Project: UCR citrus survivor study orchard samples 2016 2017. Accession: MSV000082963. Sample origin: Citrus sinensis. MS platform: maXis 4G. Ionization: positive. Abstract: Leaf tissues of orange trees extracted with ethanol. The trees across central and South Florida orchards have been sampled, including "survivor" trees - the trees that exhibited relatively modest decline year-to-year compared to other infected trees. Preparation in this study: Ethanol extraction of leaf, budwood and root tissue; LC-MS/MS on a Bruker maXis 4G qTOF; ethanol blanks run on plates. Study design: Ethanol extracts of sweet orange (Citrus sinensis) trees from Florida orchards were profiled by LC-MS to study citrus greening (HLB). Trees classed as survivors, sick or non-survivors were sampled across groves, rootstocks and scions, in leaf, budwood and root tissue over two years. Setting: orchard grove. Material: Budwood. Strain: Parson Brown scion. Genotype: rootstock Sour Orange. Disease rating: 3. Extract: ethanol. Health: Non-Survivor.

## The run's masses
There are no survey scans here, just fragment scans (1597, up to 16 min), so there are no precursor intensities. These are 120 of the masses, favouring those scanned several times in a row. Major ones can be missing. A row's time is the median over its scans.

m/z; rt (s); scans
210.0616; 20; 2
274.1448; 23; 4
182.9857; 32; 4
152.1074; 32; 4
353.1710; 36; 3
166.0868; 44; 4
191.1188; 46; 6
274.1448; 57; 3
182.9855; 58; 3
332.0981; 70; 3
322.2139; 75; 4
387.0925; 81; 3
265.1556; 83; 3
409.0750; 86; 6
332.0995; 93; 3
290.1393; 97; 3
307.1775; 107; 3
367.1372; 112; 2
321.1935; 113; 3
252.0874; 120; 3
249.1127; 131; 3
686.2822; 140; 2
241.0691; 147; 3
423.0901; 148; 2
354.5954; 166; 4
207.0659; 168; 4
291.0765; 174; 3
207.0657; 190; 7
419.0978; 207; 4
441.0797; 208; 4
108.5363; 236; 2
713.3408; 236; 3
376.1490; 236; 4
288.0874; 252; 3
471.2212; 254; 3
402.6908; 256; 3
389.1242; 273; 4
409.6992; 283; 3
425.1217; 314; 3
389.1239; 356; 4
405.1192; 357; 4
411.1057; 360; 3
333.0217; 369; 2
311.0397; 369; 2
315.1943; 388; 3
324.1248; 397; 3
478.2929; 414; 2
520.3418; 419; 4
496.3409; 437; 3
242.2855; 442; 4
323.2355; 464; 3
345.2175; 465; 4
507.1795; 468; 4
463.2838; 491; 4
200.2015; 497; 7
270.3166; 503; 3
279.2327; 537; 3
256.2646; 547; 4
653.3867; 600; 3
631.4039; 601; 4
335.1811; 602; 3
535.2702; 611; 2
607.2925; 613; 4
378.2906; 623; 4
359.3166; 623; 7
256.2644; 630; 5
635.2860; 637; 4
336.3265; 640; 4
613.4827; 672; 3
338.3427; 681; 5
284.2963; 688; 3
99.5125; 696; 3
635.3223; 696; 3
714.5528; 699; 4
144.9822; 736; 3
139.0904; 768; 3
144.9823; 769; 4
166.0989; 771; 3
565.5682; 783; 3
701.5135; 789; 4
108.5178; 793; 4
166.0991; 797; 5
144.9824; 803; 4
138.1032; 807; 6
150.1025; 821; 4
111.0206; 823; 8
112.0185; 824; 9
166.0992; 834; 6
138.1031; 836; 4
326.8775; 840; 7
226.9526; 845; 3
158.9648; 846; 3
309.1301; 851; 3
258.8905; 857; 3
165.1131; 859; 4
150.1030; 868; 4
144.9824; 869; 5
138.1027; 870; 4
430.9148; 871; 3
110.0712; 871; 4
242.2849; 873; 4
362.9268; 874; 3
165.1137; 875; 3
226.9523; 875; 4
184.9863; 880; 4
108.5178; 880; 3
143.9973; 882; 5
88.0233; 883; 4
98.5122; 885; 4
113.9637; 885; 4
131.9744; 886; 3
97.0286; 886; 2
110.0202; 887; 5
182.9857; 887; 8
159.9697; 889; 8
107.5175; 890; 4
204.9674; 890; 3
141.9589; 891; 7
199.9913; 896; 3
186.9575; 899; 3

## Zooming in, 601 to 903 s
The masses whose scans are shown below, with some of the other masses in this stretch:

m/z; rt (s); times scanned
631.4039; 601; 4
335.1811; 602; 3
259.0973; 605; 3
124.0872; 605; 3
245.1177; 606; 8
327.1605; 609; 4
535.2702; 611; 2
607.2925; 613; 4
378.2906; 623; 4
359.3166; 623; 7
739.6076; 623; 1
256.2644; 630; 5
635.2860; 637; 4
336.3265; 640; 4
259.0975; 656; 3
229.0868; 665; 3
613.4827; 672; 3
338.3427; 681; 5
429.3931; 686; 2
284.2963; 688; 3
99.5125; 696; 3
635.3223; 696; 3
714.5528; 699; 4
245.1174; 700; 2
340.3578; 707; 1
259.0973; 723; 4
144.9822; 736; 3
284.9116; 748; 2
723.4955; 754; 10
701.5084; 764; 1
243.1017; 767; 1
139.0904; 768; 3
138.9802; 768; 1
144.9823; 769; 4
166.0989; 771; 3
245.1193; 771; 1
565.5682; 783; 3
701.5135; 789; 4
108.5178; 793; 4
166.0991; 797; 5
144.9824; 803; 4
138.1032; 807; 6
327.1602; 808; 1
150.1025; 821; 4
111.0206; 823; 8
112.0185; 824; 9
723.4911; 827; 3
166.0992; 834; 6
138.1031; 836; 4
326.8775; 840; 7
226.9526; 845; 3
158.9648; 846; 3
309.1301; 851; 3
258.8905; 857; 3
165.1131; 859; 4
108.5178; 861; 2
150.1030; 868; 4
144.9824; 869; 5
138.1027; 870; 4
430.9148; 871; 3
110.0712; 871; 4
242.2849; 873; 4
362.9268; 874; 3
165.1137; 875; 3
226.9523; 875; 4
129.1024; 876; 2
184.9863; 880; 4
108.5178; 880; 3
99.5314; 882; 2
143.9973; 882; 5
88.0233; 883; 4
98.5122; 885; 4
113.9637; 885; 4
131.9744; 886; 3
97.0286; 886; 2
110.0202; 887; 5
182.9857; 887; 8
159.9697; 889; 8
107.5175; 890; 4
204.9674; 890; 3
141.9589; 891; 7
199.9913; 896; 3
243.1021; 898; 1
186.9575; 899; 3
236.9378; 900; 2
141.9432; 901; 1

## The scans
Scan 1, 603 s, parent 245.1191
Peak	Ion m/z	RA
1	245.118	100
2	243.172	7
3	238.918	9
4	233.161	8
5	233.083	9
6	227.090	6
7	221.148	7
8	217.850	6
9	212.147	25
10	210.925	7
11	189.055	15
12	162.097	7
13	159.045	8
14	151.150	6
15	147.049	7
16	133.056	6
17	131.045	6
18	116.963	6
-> Composition C15H17O3+; not identified further. A better scan would help confirm this.

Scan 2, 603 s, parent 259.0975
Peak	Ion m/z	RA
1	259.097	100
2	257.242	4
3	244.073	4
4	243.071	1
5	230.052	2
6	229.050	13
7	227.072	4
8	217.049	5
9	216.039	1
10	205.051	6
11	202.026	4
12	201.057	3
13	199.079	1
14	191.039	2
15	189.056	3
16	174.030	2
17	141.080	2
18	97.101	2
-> C15H15O4+; most likely C15H14O4 as [M+H]+. No structure assigned. Confidence 0.80.
Ranked candidates for C15H14O4 [M+H]+: 5-Methoxyseselin, COc1cc2c(c3oc(=O)ccc13)C=CC(C)(C)O2, p=7% | Alloxanthoxyletin, COc1cc2oc(=O)ccc2c2c1C=CC(C)(C)O2, p=5% | Xanthoxyletin, COc1c2c(cc3oc(=O)ccc13)OC(C)(C)C=C2, p=3% | something else, p=85%
Assigned peaks: 259.097 precursor | 229.050 C13H9O4+ | 227.072 C14H11O3+ | 217.049 C12H9O4+ | 205.051 C11H9O4+ | 189.056 C11H9O3+

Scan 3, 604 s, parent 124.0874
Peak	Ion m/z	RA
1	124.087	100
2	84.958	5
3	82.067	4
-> Composition C6H10N3+; not identified further. A better scan would help confirm this.

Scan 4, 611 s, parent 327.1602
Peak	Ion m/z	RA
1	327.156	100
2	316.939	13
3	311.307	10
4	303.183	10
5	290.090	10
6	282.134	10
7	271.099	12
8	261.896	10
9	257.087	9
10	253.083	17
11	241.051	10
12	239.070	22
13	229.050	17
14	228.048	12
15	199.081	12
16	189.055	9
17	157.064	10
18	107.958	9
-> C20H23O4+; most likely C20H22O4 as [M+H]+. No structure assigned.

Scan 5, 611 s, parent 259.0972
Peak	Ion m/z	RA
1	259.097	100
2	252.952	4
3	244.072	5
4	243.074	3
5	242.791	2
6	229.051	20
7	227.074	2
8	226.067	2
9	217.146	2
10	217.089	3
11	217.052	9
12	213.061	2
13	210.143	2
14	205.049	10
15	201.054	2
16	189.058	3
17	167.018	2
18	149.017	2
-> Composition C15H15O4+; not identified further. Confidence 0.96.
Ranked candidates for C15H14O4 [M+H]+: Ptaeroxylin, CC1=CCc2c(cc3oc(C)cc(=O)c3c2O)OC1, p=14% | something else, p=86%
Assigned peaks: 259.097 precursor | 229.051 C13H9O4+ | 205.049 C11H9O4+ | 201.054 C12H9O3+

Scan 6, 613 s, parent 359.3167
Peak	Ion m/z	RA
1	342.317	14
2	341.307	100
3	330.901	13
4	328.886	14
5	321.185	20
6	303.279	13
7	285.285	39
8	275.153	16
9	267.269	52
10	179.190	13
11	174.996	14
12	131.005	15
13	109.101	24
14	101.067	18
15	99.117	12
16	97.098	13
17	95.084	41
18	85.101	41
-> Composition C21H43O4+; not identified further. Confidence 0.99. Class: Glycerolipids.
Assigned peaks: 341.307 C21H41O3+ | 267.269 C18H35O+ | 109.101 C8H13+ | 99.117 C7H15+ | 95.084 C7H11+ | 85.101 C6H13+

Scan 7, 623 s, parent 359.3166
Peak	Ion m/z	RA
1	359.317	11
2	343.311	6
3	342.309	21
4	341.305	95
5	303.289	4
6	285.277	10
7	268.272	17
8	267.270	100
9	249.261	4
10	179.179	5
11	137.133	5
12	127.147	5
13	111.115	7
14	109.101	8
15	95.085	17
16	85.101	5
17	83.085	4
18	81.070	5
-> Composition C21H43O4+; not identified further. Confidence 1.00. Class: Glycerolipids.
Assigned peaks: 359.317 precursor | 341.305 C21H41O3+ | 303.289 C18H39O3+ | 285.277 C18H37O2+ | 267.270 C18H35O+ | 179.179 C13H23+ | 137.133 C10H17+ | 127.147 C9H19+ | 109.101 C8H13+ | 95.085 C7H11+ | 85.101 C6H13+ | 83.085 C6H11+ | 81.070 C6H9+

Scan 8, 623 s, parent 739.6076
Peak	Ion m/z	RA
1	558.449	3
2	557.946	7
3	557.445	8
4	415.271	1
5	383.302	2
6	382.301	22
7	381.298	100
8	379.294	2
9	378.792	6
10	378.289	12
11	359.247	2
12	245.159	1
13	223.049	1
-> Composition C42H84NaO8+; not identified further. Confidence 0.97.
Assigned peaks: 557.445 C32H61O7+

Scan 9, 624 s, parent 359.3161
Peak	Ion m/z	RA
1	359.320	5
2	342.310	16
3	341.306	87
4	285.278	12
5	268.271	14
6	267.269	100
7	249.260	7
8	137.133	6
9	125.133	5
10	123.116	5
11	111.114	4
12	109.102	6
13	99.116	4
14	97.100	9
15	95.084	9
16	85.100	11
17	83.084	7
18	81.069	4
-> Composition C21H43O4+; not identified further. Confidence 1.00. Class: Glycerolipids.
Assigned peaks: 341.306 C21H41O3+ | 285.278 C18H37O2+ | 267.269 C18H35O+ | 137.133 C10H17+ | 125.133 C9H17+ | 123.116 C9H15+ | 109.102 C8H13+ | 97.100 C7H13+ | 95.084 C7H11+ | 85.100 C6H13+ | 83.084 C6H11+ | 81.069 C6H9+

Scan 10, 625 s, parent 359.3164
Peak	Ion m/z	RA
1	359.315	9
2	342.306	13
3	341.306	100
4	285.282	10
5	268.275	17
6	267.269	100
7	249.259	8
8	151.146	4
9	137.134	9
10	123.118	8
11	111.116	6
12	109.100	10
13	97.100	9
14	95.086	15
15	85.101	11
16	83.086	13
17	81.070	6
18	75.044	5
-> Composition C21H43O4+; not identified further. Confidence 1.00. Class: Glycerolipids.
Assigned peaks: 359.315 precursor | 341.306 C21H41O3+ | 267.269 C18H35O+ | 249.259 C18H33+ | 137.134 C10H17+ | 111.116 C8H15+ | 109.100 C8H13+ | 97.100 C7H13+ | 95.086 C7H11+ | 85.101 C6H13+ | 83.086 C6H11+ | 81.070 C6H9+ | 75.044 C3H7O2+

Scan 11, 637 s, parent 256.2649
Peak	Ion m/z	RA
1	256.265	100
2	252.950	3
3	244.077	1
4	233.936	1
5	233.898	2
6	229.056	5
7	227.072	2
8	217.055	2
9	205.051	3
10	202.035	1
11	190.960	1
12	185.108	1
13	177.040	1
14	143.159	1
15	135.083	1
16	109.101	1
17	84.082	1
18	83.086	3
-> Ion formula probably C16H34NO+. A better scan would help confirm this.

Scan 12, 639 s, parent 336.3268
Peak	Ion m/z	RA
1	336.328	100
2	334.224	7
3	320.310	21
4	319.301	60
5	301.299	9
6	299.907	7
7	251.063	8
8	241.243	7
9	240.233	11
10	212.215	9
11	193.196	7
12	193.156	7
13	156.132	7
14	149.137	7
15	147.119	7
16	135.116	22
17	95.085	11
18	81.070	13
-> Composition C22H42NO+; not identified further. Confidence 0.95.
Assigned peaks: 336.328 precursor | 319.301 C22H39O+ | 240.233 C15H30NO+ | 193.196 C14H25+ | 135.116 C10H15+ | 95.085 C7H11+ | 81.070 C6H9+

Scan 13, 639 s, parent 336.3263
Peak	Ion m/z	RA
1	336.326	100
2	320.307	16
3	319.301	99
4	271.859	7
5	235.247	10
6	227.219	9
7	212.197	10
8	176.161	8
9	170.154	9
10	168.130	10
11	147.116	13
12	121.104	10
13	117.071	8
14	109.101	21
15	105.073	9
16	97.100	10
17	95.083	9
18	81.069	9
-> Composition C22H42NO+; not identified further. Confidence 0.95.
Assigned peaks: 336.326 precursor | 319.301 C22H39O+ | 170.154 C10H20NO+ | 147.116 C11H15+ | 117.071 C9H9+ | 109.101 C8H13+ | 97.100 C7H13+ | 81.069 C6H9+

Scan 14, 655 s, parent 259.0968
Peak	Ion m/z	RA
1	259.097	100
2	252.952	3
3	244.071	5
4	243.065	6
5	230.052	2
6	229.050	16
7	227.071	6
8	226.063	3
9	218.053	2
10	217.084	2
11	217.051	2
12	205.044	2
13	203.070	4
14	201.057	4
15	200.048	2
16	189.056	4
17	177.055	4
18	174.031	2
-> C15H15O4+; most likely C15H14O4 as [M+H]+. No structure assigned. Confidence 0.92.
Ranked candidates for C15H14O4 [M+H]+: Alloxanthoxyletin, COc1cc2oc(=O)ccc2c2c1C=CC(C)(C)O2, p=6% | 5-Methoxyseselin, COc1cc2c(c3oc(=O)ccc13)C=CC(C)(C)O2, p=4% | Xanthoxyletin, COc1c2c(cc3oc(=O)ccc13)OC(C)(C)C=C2, p=3% | something else, p=87%
Assigned peaks: 259.097 precursor | 243.065 C14H11O4+ | 229.050 C13H9O4+ | 227.071 C14H11O3+ | 217.084 C13H13O3+ | 203.070 C12H11O3+ | 189.056 C11H9O3+ | 177.055 C10H9O3+

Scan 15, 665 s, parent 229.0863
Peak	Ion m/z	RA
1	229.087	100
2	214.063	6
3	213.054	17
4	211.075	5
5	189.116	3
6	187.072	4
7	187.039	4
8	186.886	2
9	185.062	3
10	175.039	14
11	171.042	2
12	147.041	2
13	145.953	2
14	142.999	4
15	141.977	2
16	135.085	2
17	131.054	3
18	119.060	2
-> Composition C14H13O3+; not identified further. Confidence 0.99.
Assigned peaks: 229.087 precursor | 213.054 C13H9O3+ | 211.075 C14H11O2+ | 187.039 C11H7O3+ | 175.039 C10H7O3+

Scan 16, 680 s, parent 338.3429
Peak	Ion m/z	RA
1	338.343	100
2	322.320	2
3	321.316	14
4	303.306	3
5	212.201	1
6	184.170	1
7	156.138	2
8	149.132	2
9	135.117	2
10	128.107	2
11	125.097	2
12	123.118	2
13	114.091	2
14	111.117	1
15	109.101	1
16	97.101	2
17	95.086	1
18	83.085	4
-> Lipid FA 22:1 amide (C22H43NO, [M+H]+), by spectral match. Class: fatty acid amide.
Assigned peaks: 338.343 precursor | 321.316 C22H41O+ | 303.306 C22H39+ | 212.201 C13H26NO+ | 184.170 C11H22NO+ | 156.138 C9H18NO+ | 149.132 C11H17+ | 135.117 C10H15+ | 128.107 C7H14NO+ | 125.097 C8H13O+ | 123.118 C9H15+ | 114.091 C6H12NO+ | 111.117 C8H15+ | 109.101 C8H13+ | 97.101 C7H13+ | 95.086 C7H11+ | 83.085 C6H11+

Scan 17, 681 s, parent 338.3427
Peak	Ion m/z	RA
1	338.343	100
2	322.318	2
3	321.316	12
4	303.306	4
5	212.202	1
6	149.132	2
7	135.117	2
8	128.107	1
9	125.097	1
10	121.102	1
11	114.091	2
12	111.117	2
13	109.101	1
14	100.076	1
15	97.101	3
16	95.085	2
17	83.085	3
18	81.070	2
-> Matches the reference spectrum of FA 22:1 amide: C22H43NO, ion [M+H]+. The chain is known only by its carbons and double bonds. Belongs to fatty acid amide.
Assigned peaks: 338.343 precursor | 321.316 C22H41O+ | 303.306 C22H39+ | 212.202 C13H26NO+ | 149.132 C11H17+ | 135.117 C10H15+ | 128.107 C7H14NO+ | 125.097 C8H13O+ | 121.102 C9H13+ | 114.091 C6H12NO+ | 111.117 C8H15+ | 109.101 C8H13+ | 100.076 C5H10NO+ | 97.101 C7H13+ | 95.085 C7H11+ | 83.085 C6H11+ | 81.070 C6H9+

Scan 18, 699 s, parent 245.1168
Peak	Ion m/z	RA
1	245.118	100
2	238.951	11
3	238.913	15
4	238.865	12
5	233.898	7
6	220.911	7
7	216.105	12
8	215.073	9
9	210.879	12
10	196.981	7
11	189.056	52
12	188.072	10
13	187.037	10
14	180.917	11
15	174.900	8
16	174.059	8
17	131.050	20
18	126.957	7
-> [M+H]+ of C15H16O3; a weak lead is Osthole, COc1ccc2ccc(=O)oc2c1CC=C(C)C or something close to it.

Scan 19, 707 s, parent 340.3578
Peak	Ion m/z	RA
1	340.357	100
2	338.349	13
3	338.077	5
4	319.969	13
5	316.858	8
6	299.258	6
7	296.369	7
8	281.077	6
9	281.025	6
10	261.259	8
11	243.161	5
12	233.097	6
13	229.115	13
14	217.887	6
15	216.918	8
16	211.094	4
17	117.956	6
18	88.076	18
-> Neutral losses: CO2 to 296.369. Fragments with one fitting formula: 88.076 C4H10NO+.

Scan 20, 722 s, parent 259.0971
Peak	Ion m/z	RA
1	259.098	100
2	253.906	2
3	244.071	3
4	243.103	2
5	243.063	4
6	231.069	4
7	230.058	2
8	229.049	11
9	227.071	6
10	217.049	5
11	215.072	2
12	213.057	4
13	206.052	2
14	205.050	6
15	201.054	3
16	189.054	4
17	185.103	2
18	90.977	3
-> Composition C15H15O4+; not identified further. Confidence 0.98.
Assigned peaks: 259.098 precursor | 243.063 C14H11O4+ | 229.049 C13H9O4+ | 227.071 C14H11O3+ | 217.049 C12H9O4+ | 205.050 C11H9O4+ | 201.054 C12H9O3+ | 189.054 C11H9O3+

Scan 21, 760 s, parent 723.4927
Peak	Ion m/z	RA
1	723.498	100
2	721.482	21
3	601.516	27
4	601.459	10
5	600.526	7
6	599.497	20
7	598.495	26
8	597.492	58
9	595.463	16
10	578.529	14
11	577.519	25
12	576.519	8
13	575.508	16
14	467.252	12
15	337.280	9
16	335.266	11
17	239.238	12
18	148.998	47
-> Ion formula probably C41H72O8P+. This spectrum alone may not be enough to confirm it.

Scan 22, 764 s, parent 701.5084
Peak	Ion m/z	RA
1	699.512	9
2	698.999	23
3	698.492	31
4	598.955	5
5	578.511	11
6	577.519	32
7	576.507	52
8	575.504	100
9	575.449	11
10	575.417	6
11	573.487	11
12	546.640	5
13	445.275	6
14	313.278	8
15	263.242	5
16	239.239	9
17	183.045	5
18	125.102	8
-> [M+H]+ of C39H73O8P; a weak lead is CCCCCC=CCC=CCCCCCCCC(=O)OCC(COP(=O)(O)OCC)OC(=O)CCCCCCCCCCCCCCC or something close to it. Confidence 0.52. Class: Glycerophospholipids.
Assigned peaks: 577.519 C37H69O4+ | 575.504 C37H67O4+ | 573.487 C37H65O4+ | 183.045 C12H7O2+

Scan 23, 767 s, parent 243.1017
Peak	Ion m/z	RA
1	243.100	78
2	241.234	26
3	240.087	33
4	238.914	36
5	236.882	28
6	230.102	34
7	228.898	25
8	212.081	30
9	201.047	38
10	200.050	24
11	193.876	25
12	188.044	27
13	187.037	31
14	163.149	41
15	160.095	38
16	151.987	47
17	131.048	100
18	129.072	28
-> Ion formula probably C15H15O3+.

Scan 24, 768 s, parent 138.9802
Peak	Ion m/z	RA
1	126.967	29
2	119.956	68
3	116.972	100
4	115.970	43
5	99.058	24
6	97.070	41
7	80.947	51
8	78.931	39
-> Likely inorganic or metal-containing ion. A better scan would help confirm this. Confidence 0.72.

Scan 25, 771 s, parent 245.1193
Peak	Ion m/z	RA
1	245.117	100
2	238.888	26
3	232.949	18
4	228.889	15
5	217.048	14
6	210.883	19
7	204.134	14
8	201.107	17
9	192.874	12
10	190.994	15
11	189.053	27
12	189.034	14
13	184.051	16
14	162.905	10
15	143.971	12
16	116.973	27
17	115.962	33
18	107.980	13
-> Ion formula probably C15H17O3+. A better scan would help confirm this. Some main peaks are unassigned, so the spectrum may be mixed.

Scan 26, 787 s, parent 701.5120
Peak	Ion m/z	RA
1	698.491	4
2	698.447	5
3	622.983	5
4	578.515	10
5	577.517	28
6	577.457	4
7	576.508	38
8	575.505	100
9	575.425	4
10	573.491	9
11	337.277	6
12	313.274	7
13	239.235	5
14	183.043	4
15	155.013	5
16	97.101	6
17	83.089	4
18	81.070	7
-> [M+H]+ of C39H73O8P; a weak lead is CCCCCC=CCC=CCCCCCCCC(=O)OCC(COP(=O)(O)OCC)OC(=O)CCCCCCCCCCCCCCC or something close to it. Confidence 0.52. Class: Glycerophospholipids.
Assigned peaks: 577.517 C37H69O4+ | 577.457 C32H66O6P+ | 575.505 C37H67O4+ | 573.491 C37H65O4+ | 313.274 C19H37O3+ | 239.235 C16H31O+ | 97.101 C7H13+ | 81.070 C6H9+

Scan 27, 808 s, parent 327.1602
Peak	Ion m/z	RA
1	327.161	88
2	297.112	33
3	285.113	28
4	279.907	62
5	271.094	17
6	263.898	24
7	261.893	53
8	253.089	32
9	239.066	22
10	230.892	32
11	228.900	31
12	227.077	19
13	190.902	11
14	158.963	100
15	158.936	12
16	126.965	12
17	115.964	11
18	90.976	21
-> Composition C20H23O4+; not identified further. A better scan would help confirm this. Some main peaks are unassigned, so the spectrum may be mixed.

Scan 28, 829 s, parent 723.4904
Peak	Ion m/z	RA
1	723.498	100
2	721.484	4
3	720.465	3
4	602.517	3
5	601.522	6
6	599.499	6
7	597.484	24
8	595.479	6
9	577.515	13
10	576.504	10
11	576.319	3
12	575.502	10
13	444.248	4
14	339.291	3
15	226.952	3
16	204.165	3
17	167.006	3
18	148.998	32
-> [M+Na]+ of C39H73O8P; a weak lead is 1-palmitoyl-2-linoleoyl-glycero-3-phosphoethanol, CCCCCC=CCC=CCCCCCCCC(=O)OC(COC(=O)CCCCCCCCCCCCCCC)COP(=O)(O)OCC or something close to it. A better scan would help confirm this. Confidence 0.64.
Ranked candidates for C39H73O8P [M+Na]+: 1-palmitoyl-2-linoleoyl-glycero-3-phosphoethanol, CCCCCC=CCC=CCCCCCCCC(=O)OC(COC(=O)CCCCCCCCCCCCCCC)COP(=O)(O)OCC, p=9% | CCCCC=CCC=CCCCCCCCC(=O)OC(COC(=O)CCCCCCCCCCCCCCCC)COP(=O)(O)OCC, p=5% | CCCCCC=CCC=CCCCCCCCC(=O)OCC(COP(=O)(O)OCC)OC(=O)CCCCCCCCCCCCCCC, p=5% | CCCCCCC=CCC=CCCCCCCCC(=O)OC(COC(=O)CCCCCCCCCCCCCC)COP(=O)(O)OCC, p=5% | CCCC=CCC=CCCCCCCCC(=O)OC(COC(=O)CCCCCCCCCCCCCCCCC)COP(=O)(O)OCC, p=4% | something else, p=72%
Assigned peaks: 723.498 precursor | 599.499 C37H68NaO4+ | 595.479 C34H69NaO4P+ | 339.291 C21H39O3+

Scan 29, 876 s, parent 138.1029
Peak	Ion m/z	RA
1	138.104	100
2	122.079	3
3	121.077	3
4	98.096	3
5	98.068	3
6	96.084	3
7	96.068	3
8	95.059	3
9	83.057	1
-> C7H12N3+; most likely C7H11N3 as [M+H]+. No structure assigned. Confidence 0.92.
Assigned peaks: 138.104 precursor | 121.077 C7H9N2+ | 98.096 C6H12N+ | 95.059 C5H7N2+

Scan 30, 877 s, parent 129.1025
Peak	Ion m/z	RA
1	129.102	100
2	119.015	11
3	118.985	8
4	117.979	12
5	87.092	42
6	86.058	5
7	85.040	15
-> C6H13N2O+; most likely C6H12N2O as [M+H]+. No structure assigned. Confidence 0.94.
Ranked candidates for C6H12N2O [M+H]+: 1-Acetylpiperazine, CC(=O)N1CCNCC1, p=46% | N-[2-(aziridin-1-yl)ethyl]acetamide, CC(=O)NCCN1CC1, p=11% | something else, p=43%
Assigned peaks: 129.102 precursor | 87.092 C4H11N2+ | 85.040 C3H5N2O+

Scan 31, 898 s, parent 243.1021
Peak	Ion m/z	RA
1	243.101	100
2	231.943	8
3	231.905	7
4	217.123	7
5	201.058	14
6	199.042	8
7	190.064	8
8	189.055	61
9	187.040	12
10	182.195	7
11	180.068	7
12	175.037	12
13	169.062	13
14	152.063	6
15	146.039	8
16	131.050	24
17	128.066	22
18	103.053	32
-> Composition C15H15O3+; not identified further. Confidence 0.99. Class: Coumarins and derivatives.
Ranked candidates: Auraptenol, C=C(C)C(O)Cc1c(OC)ccc2ccc(=O)oc12 as [M+H-H2O]+, p=14% | Meranzin, COc1ccc2ccc(=O)oc2c1CC(O)C(C)(C)O as [M+H-2H2O]+, p=6% | something else, p=80%
Assigned peaks: 243.101 precursor | 189.055 C11H9O3+ | 187.040 C11H7O3+ | 175.037 C10H7O3+ | 131.050 C9H7O+ | 103.053 C8H7+

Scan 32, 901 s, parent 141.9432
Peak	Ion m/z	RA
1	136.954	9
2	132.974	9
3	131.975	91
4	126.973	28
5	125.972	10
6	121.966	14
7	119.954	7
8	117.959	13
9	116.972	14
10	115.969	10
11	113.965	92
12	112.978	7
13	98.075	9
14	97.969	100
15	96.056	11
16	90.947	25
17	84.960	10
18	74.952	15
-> Likely inorganic or metal-containing ion. Confidence 0.80.

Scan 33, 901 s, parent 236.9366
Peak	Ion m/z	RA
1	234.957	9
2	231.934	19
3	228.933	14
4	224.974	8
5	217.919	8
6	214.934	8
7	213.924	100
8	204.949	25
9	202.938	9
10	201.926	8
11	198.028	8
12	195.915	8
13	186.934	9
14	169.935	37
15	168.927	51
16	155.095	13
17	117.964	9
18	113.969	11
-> Likely inorganic or metal-containing ion. A better scan would help confirm this. Confidence 0.78.

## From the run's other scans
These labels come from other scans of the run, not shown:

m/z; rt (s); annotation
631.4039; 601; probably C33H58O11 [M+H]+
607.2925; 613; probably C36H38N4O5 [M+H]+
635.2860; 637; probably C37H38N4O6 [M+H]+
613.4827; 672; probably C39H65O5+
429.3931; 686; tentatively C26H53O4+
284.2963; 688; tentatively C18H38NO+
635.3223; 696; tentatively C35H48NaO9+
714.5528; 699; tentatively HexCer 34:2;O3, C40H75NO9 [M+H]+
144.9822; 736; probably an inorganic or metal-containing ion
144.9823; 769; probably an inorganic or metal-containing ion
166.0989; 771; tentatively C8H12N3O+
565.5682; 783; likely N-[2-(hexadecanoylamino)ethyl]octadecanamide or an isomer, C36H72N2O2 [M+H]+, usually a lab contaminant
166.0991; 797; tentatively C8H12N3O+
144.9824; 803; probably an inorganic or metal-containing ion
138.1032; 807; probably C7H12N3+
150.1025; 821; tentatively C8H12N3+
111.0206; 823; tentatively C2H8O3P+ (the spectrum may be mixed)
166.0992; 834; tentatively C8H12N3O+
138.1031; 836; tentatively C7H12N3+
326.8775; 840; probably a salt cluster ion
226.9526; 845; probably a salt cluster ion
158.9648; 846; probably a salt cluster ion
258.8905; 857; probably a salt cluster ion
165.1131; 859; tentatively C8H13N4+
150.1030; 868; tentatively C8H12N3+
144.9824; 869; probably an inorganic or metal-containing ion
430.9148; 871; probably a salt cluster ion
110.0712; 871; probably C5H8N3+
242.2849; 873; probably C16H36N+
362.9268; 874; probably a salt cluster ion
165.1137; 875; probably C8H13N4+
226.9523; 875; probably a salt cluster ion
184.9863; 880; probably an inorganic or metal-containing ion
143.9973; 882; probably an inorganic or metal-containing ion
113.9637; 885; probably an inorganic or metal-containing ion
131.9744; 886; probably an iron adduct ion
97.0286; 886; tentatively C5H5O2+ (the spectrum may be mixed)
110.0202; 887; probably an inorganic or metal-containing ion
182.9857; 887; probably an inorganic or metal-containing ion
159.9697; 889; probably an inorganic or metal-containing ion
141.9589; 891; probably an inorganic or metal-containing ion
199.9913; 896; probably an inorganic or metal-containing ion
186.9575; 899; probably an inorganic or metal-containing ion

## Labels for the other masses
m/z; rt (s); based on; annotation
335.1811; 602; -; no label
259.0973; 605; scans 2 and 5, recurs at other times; probably C15H14O4 [M+H]+ (perhaps background, or a peak's tail)
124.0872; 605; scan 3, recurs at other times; probably C6H10N3+ (perhaps background, or a peak's tail)
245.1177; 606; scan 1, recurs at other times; probably C15H17O3+ (perhaps background, or a peak's tail)
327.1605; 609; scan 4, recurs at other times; probably C20H22O4 [M+H]+ (perhaps background, or a peak's tail)
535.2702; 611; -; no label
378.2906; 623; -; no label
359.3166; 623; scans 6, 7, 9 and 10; C21H43O4+
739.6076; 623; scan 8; C42H84NaO8+
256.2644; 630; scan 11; tentatively C16H34NO+
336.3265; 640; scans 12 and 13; C22H42NO+
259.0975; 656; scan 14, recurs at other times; probably C15H14O4 [M+H]+ (perhaps background, or a peak's tail)
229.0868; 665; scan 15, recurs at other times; C14H13O3+ (perhaps background, or a peak's tail)
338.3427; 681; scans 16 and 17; putatively FA 22:1 amide, C22H43NO [M+H]+, usually a lab contaminant
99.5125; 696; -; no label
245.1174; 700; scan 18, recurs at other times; tentatively Osthole or an isomer, C15H16O3 [M+H]+ (perhaps background, or a peak's tail)
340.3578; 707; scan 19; no label
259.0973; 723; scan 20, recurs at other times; C15H15O4+ (perhaps background, or a peak's tail)
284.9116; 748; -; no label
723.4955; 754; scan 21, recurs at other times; tentatively C41H72O8P+ (perhaps background, or a peak's tail)
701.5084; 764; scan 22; tentatively CCCCCC=CCC=CCCCCCCCC(=O)OCC(COP(=O)(O)OCC)OC(=O)CCCCCCCCCCCCCCC or an isomer, C39H73O8P [M+H]+
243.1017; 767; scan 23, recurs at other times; tentatively C15H15O3+ (perhaps background, or a peak's tail)
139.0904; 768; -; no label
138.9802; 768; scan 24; probably an inorganic or metal-containing ion
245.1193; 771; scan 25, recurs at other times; tentatively C15H17O3+ (the spectrum may be mixed) (perhaps background, or a peak's tail)
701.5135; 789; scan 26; tentatively CCCCCC=CCC=CCCCCCCCC(=O)OCC(COP(=O)(O)OCC)OC(=O)CCCCCCCCCCCCCCC or an isomer, C39H73O8P [M+H]+
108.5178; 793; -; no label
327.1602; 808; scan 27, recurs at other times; probably C20H23O4+ (the spectrum may be mixed) (perhaps background, or a peak's tail)
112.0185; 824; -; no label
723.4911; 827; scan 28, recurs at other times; tentatively 1-palmitoyl-2-linoleoyl-glycero-3-phosphoethanol or an isomer, C39H73O8P [M+Na]+ (perhaps background, or a peak's tail)
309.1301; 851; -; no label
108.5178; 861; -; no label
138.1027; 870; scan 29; probably C7H11N3 [M+H]+
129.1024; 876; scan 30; probably C6H12N2O [M+H]+
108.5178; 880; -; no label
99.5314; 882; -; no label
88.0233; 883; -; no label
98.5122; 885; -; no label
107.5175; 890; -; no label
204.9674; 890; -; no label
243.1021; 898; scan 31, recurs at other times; C15H15O3+ (perhaps background, or a peak's tail)
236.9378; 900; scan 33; probably an inorganic or metal-containing ion
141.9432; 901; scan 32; probably an inorganic or metal-containing ion